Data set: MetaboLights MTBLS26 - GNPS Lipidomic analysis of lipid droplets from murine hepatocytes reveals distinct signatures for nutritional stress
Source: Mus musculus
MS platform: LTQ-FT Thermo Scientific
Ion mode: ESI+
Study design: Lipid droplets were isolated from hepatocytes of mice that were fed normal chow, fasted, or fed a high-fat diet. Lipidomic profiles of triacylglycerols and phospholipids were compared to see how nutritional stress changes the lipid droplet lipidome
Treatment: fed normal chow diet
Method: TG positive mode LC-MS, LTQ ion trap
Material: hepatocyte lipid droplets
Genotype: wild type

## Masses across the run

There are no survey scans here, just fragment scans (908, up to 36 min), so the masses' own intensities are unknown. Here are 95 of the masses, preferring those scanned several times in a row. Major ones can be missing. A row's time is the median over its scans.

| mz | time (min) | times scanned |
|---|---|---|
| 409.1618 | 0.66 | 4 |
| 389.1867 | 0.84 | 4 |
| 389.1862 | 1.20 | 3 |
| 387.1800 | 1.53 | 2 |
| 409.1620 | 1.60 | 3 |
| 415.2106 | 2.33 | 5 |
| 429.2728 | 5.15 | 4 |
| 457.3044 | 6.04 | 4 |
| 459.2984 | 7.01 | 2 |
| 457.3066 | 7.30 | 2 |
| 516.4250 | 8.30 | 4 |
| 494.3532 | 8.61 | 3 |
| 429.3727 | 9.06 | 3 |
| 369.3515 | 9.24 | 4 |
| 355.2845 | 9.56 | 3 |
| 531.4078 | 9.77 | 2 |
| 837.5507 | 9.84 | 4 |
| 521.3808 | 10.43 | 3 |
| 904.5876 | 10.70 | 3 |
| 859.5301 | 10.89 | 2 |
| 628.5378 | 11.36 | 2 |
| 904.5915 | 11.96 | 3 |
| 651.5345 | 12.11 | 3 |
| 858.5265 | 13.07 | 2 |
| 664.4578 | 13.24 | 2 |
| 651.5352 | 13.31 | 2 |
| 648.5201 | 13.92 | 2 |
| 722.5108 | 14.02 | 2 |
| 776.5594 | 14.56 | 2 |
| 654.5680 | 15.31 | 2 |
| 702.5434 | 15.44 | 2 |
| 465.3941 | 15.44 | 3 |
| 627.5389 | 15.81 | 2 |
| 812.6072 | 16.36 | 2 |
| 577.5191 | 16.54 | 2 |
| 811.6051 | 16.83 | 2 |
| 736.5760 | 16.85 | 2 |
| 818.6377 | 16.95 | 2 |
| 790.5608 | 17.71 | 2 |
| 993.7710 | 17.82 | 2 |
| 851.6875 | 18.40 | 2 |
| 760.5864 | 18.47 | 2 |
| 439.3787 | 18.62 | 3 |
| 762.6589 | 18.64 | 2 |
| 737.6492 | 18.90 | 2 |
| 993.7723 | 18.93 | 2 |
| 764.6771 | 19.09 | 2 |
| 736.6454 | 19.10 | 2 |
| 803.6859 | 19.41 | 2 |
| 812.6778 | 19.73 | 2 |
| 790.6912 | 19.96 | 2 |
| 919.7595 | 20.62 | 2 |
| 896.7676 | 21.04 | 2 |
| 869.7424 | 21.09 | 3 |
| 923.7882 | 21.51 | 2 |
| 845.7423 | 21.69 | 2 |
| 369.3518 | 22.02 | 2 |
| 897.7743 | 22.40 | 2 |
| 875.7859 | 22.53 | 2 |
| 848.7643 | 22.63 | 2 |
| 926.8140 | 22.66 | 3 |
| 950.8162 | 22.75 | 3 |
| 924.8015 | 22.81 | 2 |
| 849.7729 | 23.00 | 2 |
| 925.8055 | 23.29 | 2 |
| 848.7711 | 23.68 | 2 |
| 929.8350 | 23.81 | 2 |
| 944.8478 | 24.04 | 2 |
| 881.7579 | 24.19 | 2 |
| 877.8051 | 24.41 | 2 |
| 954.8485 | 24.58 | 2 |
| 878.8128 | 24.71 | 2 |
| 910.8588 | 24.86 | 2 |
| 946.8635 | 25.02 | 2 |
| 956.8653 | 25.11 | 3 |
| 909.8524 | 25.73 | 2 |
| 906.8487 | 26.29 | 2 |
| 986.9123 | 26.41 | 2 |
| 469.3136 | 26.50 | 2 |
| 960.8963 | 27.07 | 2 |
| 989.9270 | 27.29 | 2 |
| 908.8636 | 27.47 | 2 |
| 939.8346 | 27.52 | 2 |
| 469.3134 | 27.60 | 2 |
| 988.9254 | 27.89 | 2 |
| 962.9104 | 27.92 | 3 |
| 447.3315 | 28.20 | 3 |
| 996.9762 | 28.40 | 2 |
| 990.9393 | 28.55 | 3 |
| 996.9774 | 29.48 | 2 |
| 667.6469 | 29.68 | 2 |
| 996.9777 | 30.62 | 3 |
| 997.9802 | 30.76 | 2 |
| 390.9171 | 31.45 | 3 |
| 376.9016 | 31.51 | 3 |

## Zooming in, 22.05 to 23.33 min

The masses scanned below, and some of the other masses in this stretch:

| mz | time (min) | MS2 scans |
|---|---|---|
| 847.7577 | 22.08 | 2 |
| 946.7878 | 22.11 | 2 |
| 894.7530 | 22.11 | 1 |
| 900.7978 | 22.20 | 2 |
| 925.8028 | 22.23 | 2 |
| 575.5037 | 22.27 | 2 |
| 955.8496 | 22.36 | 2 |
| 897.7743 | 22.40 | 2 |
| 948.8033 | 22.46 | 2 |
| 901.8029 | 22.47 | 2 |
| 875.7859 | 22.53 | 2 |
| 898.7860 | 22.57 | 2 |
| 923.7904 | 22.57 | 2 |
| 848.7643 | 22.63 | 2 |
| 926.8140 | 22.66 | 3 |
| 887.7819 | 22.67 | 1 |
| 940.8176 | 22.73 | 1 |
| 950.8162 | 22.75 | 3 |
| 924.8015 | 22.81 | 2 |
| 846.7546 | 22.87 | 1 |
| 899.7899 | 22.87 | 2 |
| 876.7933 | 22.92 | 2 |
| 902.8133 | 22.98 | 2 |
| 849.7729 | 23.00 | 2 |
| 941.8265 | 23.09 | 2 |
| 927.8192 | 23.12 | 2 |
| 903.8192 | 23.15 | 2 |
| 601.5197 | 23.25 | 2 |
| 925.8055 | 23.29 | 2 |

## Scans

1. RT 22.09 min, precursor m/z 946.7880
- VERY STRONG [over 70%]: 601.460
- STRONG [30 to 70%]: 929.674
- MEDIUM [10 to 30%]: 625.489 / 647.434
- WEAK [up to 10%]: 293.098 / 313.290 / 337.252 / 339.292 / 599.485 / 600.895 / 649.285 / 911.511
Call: Tentative composition C61H104NO6+.
Fragment ions: 293.098 C22H13O+; 313.290 C23H37+; 337.252 C24H33O+; 599.485 C42H63O2+; 601.460 C41H61O3+

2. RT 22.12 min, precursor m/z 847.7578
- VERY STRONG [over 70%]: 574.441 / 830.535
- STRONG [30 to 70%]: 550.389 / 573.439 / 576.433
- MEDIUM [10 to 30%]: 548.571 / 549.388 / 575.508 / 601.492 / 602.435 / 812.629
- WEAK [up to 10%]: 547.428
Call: Tentative composition C53H100NO6+. The selected precursor is its M+1 isotope peak.

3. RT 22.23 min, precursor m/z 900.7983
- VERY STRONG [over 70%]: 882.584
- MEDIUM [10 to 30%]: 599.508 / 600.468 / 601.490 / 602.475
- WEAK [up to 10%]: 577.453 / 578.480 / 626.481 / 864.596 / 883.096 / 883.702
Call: Tentative composition C57H106NO6+. Some main peaks are unassigned, so the spectrum may be mixed.

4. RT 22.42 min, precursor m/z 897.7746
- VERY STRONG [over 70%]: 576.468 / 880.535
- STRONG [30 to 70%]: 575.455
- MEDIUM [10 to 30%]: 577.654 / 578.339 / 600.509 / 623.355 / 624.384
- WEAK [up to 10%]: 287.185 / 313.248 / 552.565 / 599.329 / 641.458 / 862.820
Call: Tentative composition C57H102NO6+. The selected precursor is its M+1 isotope peak.

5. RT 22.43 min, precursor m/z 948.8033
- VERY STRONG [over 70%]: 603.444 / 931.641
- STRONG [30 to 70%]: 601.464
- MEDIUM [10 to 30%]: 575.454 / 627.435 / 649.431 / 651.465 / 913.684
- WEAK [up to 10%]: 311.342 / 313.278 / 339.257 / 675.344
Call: Tentative composition C61H106NO6+.
Fragment ions: 651.465 C41H63O6+

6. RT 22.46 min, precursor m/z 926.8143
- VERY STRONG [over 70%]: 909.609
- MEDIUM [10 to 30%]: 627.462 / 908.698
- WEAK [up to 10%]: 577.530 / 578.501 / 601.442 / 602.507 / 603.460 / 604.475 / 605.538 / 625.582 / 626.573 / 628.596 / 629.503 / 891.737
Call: Tentative composition C59H108NO6+. Some main peaks are unassigned, so the spectrum may be mixed.

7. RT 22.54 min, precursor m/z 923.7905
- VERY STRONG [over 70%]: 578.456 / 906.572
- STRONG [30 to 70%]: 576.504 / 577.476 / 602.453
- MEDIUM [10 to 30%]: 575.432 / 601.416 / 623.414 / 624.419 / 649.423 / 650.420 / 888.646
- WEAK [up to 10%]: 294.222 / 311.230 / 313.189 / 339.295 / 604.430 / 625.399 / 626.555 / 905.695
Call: Tentative composition C59H104NO6+. The selected precursor is its M+1 isotope peak.

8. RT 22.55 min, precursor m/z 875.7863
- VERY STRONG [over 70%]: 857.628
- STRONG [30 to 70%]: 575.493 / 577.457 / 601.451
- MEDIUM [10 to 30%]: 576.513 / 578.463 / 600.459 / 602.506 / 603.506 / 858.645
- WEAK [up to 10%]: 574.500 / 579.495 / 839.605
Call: Tentative composition C55H104NO6+. The selected precursor is its M+1 isotope peak.

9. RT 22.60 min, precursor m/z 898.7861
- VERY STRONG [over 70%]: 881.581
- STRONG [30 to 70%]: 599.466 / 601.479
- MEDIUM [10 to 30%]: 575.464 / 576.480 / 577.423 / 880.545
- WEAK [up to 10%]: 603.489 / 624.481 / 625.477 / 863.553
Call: Tentative composition C57H104NO6+. Some main peaks are unassigned, so the spectrum may be mixed.

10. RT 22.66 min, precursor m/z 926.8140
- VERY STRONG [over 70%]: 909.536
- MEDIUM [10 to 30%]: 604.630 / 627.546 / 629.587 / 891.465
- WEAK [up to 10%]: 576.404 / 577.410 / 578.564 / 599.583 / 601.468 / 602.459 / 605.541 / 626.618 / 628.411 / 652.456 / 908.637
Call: Tentative composition C59H108NO6+. Some main peaks are unassigned, so the spectrum may be mixed.

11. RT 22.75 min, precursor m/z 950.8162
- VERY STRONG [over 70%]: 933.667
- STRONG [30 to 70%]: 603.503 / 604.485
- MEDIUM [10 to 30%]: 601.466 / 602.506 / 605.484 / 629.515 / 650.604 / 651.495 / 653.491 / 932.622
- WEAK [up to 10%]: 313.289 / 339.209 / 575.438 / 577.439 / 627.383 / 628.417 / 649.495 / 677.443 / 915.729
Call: Tentative composition C61H108NO6+.
Fragment ions: 313.289 C23H37+; 339.209 C26H27+; 603.503 C38H67O5+; 605.484 C37H65O6+; 629.515 C40H69O5+; 650.604 C41H80NO4+; 651.495 C42H67O5+

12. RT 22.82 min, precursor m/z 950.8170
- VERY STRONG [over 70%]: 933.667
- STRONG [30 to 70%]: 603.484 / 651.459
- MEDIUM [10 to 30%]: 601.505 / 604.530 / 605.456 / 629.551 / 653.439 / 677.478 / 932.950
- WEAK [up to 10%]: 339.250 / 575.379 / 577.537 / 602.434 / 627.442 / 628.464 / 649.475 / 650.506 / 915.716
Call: Tentative composition C61H108NO6+. Some main peaks are unassigned, so the spectrum may be mixed.

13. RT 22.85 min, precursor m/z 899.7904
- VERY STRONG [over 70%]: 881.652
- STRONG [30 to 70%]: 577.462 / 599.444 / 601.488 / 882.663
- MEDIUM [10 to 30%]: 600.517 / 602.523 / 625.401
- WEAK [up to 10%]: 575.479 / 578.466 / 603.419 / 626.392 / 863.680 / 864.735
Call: Tentative composition C57H104NO6+. The selected precursor is its M+1 isotope peak.

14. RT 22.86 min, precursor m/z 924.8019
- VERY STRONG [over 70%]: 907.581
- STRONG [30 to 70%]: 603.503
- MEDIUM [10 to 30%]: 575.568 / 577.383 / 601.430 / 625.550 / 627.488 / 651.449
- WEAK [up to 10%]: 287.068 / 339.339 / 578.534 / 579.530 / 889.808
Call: Tentative composition C59H106NO6+. Some main peaks are unassigned, so the spectrum may be mixed.

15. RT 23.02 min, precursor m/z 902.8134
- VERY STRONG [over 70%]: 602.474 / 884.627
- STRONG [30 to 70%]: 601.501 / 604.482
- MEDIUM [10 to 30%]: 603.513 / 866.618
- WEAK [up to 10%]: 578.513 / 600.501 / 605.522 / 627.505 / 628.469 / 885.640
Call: Tentative composition C57H108NO6+. Some main peaks are unassigned, so the spectrum may be mixed.

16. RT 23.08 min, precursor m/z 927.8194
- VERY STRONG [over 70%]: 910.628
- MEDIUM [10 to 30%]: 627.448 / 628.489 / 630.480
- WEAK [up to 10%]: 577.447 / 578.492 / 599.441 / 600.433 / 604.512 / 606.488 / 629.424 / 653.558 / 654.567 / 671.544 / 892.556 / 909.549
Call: Tentative composition C63H107O4+. Some main peaks are unassigned, so the spectrum may be mixed.

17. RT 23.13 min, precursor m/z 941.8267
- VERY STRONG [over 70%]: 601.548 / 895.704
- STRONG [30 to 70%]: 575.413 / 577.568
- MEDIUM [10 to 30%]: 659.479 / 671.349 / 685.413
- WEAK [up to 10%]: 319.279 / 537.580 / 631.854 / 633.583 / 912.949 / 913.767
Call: Tentative composition C59H109N2O6+. This ion alone may not settle the call.
Fragment ions: 601.548 C35H73N2O5+

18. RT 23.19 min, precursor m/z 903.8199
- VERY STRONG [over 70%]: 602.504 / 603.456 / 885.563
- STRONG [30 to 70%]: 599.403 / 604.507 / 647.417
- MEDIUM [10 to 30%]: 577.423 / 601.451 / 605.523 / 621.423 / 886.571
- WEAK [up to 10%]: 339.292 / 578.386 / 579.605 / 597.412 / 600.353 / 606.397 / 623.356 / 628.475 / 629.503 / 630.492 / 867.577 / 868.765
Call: Tentative composition C57H108NO6+. The selected precursor is its M+1 isotope peak.

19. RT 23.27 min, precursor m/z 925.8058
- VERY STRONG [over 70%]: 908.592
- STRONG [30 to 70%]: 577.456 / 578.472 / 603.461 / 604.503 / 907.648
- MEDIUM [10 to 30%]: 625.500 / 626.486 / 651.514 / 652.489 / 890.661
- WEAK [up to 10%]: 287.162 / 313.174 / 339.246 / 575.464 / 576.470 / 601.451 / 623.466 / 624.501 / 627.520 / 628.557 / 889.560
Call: Tentative composition C59H106NO6+. The selected precursor is its M+1 isotope peak.

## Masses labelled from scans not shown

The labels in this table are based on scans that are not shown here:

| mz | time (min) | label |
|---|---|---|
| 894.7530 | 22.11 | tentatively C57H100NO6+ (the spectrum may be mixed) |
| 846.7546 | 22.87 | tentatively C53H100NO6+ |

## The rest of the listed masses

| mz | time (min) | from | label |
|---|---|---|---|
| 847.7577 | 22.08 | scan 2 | perhaps an isotope peak of C53H100NO6+ |
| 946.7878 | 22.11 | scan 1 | tentatively C61H104NO6+ |
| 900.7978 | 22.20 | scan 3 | tentatively C57H106NO6+ (the spectrum may be mixed) |
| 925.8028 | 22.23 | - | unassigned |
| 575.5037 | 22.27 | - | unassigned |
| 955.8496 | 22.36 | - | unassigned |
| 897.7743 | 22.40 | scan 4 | perhaps an isotope peak of C57H102NO6+ |
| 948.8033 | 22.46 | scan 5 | tentatively C61H106NO6+ |
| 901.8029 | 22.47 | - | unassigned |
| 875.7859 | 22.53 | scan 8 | perhaps an isotope peak of C55H104NO6+ |
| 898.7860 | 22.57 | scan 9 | tentatively C57H104NO6+ (the spectrum may be mixed) |
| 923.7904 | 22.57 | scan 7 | perhaps an isotope peak of C59H104NO6+ |
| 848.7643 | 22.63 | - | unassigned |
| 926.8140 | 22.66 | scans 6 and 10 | tentatively C59H108NO6+ (the spectrum may be mixed) |
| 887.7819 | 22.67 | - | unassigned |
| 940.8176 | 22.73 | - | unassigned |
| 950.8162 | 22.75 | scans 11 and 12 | tentatively C61H108NO6+ |
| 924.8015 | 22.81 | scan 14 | tentatively C59H106NO6+ (the spectrum may be mixed) |
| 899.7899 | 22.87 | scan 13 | perhaps an isotope peak of C57H104NO6+ |
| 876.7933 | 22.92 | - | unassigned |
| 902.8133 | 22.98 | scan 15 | tentatively C57H108NO6+ (the spectrum may be mixed) |
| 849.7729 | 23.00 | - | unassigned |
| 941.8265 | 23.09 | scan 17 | tentatively C59H109N2O6+ |
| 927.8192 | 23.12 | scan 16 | tentatively C63H107O4+ (the spectrum may be mixed) |
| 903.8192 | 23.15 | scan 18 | perhaps an isotope peak of C57H108NO6+ |
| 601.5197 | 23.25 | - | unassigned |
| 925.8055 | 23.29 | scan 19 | perhaps an isotope peak of C59H106NO6+ |